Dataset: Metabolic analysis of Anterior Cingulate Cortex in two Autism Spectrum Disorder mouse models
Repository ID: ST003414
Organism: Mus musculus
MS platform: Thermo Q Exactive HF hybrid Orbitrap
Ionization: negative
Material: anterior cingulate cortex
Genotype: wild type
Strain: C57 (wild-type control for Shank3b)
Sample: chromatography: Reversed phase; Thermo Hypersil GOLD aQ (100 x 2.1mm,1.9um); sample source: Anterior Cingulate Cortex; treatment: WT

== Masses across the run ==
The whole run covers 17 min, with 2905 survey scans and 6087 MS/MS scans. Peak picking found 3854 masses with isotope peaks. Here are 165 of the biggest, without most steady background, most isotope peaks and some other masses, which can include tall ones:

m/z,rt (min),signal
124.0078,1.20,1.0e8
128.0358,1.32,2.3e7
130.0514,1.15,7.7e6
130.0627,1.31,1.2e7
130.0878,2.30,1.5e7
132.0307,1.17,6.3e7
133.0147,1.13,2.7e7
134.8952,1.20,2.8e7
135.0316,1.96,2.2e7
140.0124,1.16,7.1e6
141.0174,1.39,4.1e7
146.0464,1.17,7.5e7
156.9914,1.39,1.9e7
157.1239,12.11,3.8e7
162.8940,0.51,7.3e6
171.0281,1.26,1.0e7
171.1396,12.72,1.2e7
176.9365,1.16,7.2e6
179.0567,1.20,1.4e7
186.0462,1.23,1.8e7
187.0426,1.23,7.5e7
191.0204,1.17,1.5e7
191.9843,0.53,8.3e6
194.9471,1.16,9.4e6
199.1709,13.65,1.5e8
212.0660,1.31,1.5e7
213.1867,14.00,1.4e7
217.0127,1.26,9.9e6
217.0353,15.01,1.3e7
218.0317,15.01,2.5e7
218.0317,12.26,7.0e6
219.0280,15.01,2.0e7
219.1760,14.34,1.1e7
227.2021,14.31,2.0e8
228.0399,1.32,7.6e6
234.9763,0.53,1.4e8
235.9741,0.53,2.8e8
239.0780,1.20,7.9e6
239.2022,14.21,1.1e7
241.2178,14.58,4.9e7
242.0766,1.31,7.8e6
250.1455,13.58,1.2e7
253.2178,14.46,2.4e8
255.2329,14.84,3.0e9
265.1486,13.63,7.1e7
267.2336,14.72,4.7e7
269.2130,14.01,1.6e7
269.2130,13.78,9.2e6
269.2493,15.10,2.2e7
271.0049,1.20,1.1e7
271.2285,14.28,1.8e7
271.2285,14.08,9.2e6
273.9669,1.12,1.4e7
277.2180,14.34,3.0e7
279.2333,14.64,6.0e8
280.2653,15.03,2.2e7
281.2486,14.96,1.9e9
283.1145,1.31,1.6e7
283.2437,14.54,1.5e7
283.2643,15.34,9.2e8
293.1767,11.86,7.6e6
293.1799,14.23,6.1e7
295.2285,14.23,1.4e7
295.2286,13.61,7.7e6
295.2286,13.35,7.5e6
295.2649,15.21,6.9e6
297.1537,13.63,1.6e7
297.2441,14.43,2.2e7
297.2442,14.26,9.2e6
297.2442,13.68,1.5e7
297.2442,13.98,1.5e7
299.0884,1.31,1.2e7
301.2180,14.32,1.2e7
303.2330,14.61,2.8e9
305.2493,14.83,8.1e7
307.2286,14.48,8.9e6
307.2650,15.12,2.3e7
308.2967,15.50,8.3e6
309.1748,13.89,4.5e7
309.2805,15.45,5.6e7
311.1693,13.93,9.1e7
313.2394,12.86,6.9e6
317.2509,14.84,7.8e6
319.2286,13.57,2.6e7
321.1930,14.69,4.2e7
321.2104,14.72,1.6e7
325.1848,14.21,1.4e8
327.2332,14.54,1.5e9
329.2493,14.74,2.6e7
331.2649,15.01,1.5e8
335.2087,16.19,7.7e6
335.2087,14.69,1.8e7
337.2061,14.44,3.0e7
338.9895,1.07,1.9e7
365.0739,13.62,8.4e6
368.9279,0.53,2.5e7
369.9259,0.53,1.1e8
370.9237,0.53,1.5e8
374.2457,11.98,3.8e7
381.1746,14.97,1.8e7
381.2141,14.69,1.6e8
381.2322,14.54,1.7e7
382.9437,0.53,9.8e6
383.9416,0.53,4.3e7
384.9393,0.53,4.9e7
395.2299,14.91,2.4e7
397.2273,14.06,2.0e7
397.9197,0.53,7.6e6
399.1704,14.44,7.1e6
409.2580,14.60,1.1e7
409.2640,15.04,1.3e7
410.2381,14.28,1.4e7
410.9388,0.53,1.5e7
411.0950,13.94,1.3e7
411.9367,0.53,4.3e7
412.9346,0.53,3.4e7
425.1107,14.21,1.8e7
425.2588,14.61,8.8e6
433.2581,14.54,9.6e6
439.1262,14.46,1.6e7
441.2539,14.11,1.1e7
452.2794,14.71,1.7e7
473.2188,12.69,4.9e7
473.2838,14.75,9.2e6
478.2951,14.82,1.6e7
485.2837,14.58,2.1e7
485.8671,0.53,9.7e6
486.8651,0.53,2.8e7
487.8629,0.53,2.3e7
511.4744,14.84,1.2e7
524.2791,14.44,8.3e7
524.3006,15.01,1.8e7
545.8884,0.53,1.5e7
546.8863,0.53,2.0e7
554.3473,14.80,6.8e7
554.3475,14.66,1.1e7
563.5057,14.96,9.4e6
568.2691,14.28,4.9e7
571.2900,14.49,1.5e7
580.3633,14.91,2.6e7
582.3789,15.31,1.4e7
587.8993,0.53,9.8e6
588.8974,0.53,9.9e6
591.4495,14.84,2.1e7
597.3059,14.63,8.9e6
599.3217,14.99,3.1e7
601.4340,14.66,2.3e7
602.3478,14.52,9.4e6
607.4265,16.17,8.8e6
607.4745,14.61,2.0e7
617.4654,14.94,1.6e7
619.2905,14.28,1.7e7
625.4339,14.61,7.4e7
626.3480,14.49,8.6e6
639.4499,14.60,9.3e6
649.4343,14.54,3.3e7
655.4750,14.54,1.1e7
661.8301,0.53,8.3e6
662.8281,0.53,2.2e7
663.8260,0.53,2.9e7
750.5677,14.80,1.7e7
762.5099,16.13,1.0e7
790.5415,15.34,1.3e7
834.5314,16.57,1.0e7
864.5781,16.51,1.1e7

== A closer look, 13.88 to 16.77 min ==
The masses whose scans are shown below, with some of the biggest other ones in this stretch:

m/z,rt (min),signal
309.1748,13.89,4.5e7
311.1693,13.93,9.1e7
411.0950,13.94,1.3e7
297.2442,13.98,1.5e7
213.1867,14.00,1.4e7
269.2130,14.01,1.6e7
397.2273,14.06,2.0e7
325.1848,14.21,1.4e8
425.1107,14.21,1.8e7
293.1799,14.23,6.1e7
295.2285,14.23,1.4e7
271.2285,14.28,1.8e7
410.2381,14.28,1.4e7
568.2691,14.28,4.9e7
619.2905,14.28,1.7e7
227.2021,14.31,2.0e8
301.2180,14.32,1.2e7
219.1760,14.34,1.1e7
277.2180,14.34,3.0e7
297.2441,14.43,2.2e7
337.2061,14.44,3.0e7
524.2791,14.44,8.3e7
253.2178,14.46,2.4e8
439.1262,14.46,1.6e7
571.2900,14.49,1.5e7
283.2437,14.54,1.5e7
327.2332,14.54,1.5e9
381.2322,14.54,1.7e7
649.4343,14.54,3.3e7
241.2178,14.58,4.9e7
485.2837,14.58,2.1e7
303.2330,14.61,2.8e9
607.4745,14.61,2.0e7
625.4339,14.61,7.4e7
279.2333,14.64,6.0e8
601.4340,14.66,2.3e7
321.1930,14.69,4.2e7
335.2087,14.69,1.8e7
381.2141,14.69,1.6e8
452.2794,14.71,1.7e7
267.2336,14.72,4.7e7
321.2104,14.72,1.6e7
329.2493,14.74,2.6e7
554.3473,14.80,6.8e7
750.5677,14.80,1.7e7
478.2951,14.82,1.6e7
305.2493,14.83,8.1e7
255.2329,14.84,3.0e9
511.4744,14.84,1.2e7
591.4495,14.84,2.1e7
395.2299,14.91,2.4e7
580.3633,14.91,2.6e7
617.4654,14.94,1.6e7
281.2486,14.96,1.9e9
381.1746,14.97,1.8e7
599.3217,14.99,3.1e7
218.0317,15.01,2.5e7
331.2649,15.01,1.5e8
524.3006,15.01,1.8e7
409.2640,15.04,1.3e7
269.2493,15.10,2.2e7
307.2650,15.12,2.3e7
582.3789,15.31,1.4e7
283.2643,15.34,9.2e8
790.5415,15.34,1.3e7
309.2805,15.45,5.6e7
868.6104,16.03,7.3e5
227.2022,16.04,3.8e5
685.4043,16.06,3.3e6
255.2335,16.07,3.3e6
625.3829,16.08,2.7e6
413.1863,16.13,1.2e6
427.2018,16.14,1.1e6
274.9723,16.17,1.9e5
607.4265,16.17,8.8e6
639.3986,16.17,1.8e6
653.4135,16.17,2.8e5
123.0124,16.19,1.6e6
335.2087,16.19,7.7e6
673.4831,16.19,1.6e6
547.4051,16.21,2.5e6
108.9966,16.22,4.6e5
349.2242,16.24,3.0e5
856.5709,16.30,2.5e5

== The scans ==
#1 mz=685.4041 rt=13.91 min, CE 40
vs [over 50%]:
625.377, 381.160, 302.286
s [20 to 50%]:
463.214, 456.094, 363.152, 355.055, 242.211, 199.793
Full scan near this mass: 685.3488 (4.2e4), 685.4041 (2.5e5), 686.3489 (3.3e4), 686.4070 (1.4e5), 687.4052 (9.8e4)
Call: No annotation.

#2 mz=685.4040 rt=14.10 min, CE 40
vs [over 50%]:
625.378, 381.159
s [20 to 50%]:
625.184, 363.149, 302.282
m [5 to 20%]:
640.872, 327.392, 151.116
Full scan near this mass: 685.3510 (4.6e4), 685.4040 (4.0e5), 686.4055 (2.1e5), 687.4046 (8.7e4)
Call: Precursor ion composition C35H51F2N8O4-; no structure assigned.

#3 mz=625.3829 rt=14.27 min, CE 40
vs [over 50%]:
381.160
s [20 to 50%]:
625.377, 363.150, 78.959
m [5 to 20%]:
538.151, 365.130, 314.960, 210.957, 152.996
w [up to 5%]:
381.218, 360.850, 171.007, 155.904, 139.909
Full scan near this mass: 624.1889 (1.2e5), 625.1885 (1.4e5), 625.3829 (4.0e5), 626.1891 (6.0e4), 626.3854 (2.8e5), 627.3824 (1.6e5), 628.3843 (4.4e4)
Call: Tentative formulas, best first: C34H59O6P2- 0.13.

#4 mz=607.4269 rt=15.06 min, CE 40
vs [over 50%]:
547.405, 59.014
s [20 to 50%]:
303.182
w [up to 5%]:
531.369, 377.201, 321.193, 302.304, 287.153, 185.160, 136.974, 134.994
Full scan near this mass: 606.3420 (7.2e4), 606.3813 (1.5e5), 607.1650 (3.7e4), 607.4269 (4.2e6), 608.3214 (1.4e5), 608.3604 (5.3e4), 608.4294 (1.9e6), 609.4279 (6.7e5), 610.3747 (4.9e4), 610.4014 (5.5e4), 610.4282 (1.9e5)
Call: The ion is best explained as C32H63O8S-.

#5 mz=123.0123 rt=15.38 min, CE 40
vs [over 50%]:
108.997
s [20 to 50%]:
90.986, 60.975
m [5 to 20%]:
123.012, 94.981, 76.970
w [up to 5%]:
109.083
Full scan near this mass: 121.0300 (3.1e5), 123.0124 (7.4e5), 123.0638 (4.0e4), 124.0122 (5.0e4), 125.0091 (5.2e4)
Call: Precursor loses C2H4 to 94.981, CH4O to 90.986, C2H6O to 76.970. Ion formula probably C3H7O3S-. Confidence 0.63.

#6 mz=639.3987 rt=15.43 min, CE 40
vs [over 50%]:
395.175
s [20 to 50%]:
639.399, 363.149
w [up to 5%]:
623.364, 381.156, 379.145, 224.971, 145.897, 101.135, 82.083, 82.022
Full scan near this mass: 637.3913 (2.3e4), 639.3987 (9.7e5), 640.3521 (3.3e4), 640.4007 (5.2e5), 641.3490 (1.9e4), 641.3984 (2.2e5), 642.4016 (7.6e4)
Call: Unassigned.

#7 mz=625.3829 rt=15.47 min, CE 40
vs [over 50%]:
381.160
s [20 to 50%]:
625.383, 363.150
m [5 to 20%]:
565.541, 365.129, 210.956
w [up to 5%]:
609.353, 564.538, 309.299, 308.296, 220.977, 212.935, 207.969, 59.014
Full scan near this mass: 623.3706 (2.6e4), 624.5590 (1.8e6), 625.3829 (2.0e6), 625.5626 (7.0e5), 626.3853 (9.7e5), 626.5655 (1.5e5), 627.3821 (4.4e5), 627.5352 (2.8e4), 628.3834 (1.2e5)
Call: Tentative formulas, best first: C31H61O8S2- 0.09.

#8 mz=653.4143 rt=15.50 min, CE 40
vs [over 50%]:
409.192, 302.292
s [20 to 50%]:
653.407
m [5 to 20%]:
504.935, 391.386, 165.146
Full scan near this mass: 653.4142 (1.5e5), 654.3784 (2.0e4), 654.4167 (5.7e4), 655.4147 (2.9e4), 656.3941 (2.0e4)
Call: Best formula C35H52F2N8O2 as [M-H]-; not identified further.

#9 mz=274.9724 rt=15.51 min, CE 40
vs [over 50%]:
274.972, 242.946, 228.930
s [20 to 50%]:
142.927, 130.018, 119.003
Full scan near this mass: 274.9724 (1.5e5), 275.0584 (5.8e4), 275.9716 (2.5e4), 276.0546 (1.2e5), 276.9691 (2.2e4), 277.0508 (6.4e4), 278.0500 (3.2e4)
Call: Reads as inorganic or metal-containing ion. Confidence 0.80.

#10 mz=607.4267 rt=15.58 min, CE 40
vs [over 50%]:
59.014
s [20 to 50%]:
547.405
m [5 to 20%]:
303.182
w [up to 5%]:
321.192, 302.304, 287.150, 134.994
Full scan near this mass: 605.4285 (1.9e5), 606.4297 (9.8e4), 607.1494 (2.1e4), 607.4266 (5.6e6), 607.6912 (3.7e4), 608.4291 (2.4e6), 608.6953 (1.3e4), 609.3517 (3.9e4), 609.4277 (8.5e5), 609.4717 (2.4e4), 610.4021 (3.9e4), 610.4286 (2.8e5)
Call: Precursor loses C2H4O2 to 547.405. Tentative formulas, best first: C32H63O8S- 0.87.

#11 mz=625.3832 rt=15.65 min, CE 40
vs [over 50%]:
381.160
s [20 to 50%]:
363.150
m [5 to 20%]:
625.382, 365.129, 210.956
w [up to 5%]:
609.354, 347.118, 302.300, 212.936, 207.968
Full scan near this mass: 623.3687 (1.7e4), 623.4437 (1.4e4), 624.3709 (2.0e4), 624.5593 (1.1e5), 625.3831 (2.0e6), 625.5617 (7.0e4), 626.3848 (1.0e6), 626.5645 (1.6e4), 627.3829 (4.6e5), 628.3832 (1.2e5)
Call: Tentative formulas, best first: C31H61O8S2- 0.82.

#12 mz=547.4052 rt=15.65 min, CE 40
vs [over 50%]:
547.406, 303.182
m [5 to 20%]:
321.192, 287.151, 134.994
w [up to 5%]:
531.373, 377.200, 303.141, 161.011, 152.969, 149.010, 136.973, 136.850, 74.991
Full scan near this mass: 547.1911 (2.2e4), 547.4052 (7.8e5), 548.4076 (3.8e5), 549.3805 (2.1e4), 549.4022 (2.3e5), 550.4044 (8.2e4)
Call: This mass peaks at the same time as that of scan 4, whose fragments include this mass, so it may be a piece broken off in the ion source. Without that clue: Tentative formulas, best first: C30H59O6S- 0.42.

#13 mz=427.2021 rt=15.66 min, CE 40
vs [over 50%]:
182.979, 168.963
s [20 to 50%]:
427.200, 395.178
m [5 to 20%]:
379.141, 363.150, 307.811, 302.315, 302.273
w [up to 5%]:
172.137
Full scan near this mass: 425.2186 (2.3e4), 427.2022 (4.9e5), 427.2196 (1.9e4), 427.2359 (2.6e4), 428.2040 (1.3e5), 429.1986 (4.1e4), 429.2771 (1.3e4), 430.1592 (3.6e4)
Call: Tentative formulas, best first: C18H35O9S- 0.16.

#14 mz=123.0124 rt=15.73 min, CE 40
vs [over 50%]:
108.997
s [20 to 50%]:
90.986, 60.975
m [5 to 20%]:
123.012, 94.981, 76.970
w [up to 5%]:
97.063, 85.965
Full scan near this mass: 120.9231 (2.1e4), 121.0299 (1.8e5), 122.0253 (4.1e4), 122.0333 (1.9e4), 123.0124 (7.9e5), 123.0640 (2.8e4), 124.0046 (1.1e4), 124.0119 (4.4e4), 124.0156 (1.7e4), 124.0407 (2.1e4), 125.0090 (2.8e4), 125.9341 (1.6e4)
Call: Ion formula probably C3H7O3S-. Confidence 0.63.

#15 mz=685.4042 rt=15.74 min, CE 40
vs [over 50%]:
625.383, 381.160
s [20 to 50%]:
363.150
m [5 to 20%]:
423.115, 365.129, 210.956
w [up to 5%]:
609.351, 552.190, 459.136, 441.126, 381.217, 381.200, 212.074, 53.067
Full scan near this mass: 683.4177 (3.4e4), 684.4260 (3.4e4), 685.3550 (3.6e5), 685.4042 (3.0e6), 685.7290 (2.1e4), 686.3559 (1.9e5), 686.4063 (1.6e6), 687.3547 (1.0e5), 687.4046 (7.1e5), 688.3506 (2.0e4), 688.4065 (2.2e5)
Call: Precursor loses C2H4O2 to 625.383.

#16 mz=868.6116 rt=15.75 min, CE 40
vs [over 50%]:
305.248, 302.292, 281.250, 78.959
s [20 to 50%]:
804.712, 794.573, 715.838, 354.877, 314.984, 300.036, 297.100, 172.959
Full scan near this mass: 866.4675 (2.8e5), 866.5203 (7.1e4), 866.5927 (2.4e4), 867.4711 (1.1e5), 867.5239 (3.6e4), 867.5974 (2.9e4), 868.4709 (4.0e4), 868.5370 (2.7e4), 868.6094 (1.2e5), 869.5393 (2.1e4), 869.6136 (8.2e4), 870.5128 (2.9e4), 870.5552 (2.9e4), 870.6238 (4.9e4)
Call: Fragments are those of a phosphatidylcholine. Mass fits PC 18:1_20:3, C46H84NO8P, as [M+CH3COO]-.

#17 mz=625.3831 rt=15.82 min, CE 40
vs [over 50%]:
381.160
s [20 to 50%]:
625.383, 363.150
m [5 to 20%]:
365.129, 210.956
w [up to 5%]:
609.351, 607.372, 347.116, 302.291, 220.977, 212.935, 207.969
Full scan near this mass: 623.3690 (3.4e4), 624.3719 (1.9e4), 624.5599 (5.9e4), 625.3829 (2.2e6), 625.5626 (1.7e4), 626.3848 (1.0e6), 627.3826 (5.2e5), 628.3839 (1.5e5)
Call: Tentative formulas, best first: C31H61O8S2- 0.25.

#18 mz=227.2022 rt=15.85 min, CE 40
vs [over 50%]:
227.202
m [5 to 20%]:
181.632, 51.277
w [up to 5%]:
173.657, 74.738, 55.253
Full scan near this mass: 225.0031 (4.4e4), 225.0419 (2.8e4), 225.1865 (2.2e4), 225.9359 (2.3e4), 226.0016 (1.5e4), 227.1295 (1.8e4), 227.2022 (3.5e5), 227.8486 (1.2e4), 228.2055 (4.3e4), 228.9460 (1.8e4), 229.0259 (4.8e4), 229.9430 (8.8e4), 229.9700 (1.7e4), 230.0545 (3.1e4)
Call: Ion formula probably C14H27O2-. This scan alone may not settle the call.

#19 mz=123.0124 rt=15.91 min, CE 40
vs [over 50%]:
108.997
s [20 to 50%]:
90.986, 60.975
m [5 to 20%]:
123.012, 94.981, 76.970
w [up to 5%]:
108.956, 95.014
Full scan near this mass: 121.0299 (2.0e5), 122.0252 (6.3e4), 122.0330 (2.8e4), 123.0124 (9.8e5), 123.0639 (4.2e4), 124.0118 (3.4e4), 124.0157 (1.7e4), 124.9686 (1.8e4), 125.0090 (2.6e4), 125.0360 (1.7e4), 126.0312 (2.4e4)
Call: Ion formula probably C3H7O3S-. Confidence 0.63.

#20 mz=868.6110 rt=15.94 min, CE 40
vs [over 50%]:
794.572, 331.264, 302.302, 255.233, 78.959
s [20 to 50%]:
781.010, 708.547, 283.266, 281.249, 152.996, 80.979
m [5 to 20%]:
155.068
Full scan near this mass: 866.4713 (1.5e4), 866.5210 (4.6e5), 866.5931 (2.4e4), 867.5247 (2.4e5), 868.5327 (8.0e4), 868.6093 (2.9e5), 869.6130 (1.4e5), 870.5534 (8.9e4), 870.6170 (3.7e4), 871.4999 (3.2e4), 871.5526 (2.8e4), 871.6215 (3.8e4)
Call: phosphatidylcholine; PC 16:0_22:4; C46H84NO8P; [M+CH3COO]-. Double-bond positions are not determined.

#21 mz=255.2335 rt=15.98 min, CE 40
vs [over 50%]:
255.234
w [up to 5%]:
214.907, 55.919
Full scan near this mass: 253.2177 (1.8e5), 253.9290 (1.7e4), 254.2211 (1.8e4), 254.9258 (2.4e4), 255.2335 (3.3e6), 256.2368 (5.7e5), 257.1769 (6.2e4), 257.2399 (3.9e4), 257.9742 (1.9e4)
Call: The ion is C16H31O2-. This scan alone may not settle the call.

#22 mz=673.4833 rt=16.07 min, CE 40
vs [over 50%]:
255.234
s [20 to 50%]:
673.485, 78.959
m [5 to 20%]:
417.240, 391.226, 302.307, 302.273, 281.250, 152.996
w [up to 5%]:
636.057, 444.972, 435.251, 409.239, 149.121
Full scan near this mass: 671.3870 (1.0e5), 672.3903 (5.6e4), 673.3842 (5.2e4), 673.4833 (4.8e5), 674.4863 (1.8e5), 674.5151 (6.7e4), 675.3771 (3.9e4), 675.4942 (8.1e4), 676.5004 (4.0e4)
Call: [M-H]- of PA 16:0_18:1, C37H71O8P (rule-based lipid annotation). Double-bond positions are not determined.

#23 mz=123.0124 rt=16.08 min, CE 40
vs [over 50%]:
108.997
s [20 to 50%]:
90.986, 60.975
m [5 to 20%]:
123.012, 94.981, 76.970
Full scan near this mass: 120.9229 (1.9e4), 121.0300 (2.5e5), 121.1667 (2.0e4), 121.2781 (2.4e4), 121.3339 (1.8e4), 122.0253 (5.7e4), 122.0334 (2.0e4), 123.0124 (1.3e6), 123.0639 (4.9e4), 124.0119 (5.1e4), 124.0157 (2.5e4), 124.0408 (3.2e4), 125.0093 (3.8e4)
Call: Ion formula probably C3H7O3S-. Confidence 0.63.

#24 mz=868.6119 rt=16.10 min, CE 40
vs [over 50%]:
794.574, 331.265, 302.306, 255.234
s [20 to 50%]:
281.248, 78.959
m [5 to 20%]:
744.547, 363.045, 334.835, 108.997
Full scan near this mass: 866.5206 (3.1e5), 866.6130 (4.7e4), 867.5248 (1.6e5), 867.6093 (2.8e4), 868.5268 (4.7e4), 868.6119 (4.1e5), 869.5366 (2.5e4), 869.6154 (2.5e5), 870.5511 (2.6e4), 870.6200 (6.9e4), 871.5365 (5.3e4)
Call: The fragments point to phosphatidylcholine: PC 16:0_22:4, C46H84NO8P, [M+CH3COO]-. Chain lengths come from the fragments; sn-positions and double-bond positions are open.

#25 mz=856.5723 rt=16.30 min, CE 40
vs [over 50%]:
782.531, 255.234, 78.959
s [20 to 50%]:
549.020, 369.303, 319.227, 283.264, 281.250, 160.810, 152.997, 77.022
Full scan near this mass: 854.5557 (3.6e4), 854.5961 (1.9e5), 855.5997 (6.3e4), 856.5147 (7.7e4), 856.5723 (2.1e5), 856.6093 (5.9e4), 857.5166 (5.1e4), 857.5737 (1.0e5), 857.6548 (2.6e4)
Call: Ion formula probably C46H83NO11P-. Confidence 0.56. Class: Glycerophospholipids.

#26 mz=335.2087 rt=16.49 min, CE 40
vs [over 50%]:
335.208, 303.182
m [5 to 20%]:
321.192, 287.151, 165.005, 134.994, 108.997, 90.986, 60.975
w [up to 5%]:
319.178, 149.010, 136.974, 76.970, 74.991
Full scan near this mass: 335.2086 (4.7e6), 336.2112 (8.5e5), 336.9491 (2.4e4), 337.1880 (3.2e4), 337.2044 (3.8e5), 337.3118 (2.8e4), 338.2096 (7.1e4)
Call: Precursor loses CH4O to 303.182. Tentative formulas, best first: C16H31O7- 0.92. Top candidate: [M-H]- of C16H32O7.

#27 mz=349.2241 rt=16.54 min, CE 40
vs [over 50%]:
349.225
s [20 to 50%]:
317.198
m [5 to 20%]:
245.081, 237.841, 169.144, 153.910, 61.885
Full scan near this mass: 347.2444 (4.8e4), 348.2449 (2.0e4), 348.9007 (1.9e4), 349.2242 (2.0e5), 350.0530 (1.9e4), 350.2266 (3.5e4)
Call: Precursor loses CH4O to 317.198. Ion formula probably C17H33O7-.

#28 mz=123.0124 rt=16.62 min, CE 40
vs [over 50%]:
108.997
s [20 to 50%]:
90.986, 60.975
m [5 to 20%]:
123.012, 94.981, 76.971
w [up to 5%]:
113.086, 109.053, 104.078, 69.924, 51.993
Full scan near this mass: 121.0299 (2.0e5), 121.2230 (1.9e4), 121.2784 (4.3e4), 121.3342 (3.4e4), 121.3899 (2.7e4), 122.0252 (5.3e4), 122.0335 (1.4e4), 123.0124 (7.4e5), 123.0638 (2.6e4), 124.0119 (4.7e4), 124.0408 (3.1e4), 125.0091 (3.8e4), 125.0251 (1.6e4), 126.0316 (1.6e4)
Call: Precursor loses CH4O to 90.986, C2H6O to 76.971. Ion formula probably C3H7O3S-. Confidence 0.63.

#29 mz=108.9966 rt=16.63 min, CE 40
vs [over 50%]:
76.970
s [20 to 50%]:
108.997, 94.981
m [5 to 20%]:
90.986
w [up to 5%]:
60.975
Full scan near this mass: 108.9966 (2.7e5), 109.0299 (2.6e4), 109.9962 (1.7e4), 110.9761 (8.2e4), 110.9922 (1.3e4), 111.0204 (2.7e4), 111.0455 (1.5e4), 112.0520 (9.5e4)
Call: This mass peaks at the same time as that of scan 5, which has this ion among its fragments, so it may be a piece broken off in the ion source. From this scan alone: Precursor loses CH4O to 76.970. Ion C2H5O3S-, likely [M-H]- of C2H6O3S; structure open. This scan alone may not settle the call. Confidence 0.81.
Chance of each structure for C2H6O3S [M-H]-: C=S(=O)(O)OC 0.18 | Methyl methanesulfonate, COS(C)(=O)=O 0.04 | other 0.78

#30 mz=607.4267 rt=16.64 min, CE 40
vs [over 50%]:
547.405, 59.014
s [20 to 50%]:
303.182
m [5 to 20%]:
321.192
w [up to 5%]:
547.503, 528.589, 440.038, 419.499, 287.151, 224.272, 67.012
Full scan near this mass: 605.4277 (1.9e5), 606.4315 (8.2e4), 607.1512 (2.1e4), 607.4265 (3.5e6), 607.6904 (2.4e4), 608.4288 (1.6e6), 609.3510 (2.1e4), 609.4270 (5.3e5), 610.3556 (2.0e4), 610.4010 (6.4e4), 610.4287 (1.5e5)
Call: Precursor loses C2H4O2 to 547.405. Tentative formulas, best first: C32H63O8S- 0.73.

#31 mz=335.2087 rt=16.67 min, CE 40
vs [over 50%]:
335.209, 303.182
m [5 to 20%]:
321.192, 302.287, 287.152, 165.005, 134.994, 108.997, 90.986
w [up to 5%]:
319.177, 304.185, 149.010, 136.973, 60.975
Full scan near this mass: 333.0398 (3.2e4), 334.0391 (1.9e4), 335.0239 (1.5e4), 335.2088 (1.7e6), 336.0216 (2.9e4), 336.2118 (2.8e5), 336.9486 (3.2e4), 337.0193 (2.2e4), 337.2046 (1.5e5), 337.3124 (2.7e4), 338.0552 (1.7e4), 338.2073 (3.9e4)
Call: Precursor loses CH4O to 303.182. Tentative formulas, best first: C16H31O7- 0.90. Top candidate: [M-H]- of C16H32O7.

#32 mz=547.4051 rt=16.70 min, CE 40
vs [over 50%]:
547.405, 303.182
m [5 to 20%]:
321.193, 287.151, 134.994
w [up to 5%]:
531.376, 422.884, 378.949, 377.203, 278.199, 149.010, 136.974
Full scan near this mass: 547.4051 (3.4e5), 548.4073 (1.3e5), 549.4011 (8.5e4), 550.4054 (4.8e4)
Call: This mass peaks at the same time as that of scan 4, which has this ion among its fragments, so it may be a piece formed before the scan. Going by this scan only: Tentative formulas, best first: C30H59O6S- 0.14.

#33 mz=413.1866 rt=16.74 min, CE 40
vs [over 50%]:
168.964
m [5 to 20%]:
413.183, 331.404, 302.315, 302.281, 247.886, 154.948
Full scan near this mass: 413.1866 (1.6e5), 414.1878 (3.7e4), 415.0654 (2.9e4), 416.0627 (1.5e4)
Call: Tentative formulas, best first: C21H34ClN2S2- 0.11.

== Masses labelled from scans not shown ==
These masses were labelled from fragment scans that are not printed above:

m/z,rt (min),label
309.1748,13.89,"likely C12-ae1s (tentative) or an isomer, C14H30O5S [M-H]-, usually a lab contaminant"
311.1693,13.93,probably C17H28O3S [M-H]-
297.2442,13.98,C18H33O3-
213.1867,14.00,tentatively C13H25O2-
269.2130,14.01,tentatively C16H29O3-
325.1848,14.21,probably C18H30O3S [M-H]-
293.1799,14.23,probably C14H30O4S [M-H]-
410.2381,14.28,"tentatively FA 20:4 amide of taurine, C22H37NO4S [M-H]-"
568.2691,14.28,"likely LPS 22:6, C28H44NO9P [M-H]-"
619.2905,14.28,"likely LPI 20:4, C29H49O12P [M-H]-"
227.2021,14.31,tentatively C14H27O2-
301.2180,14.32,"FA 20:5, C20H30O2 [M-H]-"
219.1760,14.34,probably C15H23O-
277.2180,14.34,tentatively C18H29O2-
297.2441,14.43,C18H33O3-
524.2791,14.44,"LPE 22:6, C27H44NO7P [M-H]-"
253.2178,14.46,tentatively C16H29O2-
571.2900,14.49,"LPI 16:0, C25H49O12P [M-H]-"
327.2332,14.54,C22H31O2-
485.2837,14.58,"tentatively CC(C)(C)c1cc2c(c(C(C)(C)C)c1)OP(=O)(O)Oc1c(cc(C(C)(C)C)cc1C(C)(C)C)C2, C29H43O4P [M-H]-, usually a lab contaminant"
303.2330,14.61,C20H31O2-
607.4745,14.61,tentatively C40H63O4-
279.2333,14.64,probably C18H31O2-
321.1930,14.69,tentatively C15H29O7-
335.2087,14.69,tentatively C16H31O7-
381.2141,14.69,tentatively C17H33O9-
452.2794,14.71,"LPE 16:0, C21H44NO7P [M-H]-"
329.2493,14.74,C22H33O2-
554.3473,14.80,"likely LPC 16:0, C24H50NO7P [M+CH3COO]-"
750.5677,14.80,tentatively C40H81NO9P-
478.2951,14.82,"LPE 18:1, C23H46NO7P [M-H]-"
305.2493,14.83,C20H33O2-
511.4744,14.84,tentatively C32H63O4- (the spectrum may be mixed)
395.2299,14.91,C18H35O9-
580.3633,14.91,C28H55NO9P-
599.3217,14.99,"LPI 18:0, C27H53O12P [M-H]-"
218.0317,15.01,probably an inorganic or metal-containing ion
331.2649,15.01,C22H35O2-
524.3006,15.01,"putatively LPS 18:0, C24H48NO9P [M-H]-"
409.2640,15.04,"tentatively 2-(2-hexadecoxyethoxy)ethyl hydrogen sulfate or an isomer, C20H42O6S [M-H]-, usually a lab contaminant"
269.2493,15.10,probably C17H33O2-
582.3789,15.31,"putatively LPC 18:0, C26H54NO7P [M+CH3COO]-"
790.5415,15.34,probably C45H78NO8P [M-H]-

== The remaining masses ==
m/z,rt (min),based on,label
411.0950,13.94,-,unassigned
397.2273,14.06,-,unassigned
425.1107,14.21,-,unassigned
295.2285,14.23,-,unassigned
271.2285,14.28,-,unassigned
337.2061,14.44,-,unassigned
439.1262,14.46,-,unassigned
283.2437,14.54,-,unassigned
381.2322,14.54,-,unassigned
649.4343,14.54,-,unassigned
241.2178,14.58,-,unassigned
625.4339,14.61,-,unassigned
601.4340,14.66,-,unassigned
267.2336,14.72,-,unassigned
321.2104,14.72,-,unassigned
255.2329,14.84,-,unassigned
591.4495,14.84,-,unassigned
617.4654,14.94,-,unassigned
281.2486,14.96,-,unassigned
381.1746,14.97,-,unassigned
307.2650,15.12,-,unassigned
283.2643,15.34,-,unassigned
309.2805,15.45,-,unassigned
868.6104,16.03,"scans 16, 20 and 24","PC 18:1_20:3, C46H84NO8P [M+CH3COO]-"
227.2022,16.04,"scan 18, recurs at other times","tentatively C14H27O2- (perhaps background, or a peak's tail)"
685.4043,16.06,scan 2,C35H51F2N8O4-
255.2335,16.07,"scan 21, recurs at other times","probably C16H31O2- (perhaps background, or a peak's tail)"
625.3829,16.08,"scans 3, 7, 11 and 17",unassigned
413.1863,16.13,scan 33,unassigned
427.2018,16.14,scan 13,unassigned
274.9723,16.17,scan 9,probably an inorganic or metal-containing ion
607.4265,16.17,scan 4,C32H63O8S-
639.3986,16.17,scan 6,unassigned
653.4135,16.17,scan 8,probably C35H52F2N8O2 [M-H]-
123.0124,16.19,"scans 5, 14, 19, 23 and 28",tentatively C3H7O3S-
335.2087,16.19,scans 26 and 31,unassigned
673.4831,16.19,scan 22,"PA 16:0_18:1, C37H71O8P [M-H]-"
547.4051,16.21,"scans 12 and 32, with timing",probably an in-source fragment of the molecule that gives 607.4265 (C32H63O8S-)
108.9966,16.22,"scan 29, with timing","C2H5O3S-, probably an in-source fragment of the molecule that gives 123.0124 (tentatively C3H7O3S-)"
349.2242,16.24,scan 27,tentatively C17H33O7-
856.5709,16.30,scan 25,tentatively C46H83NO11P-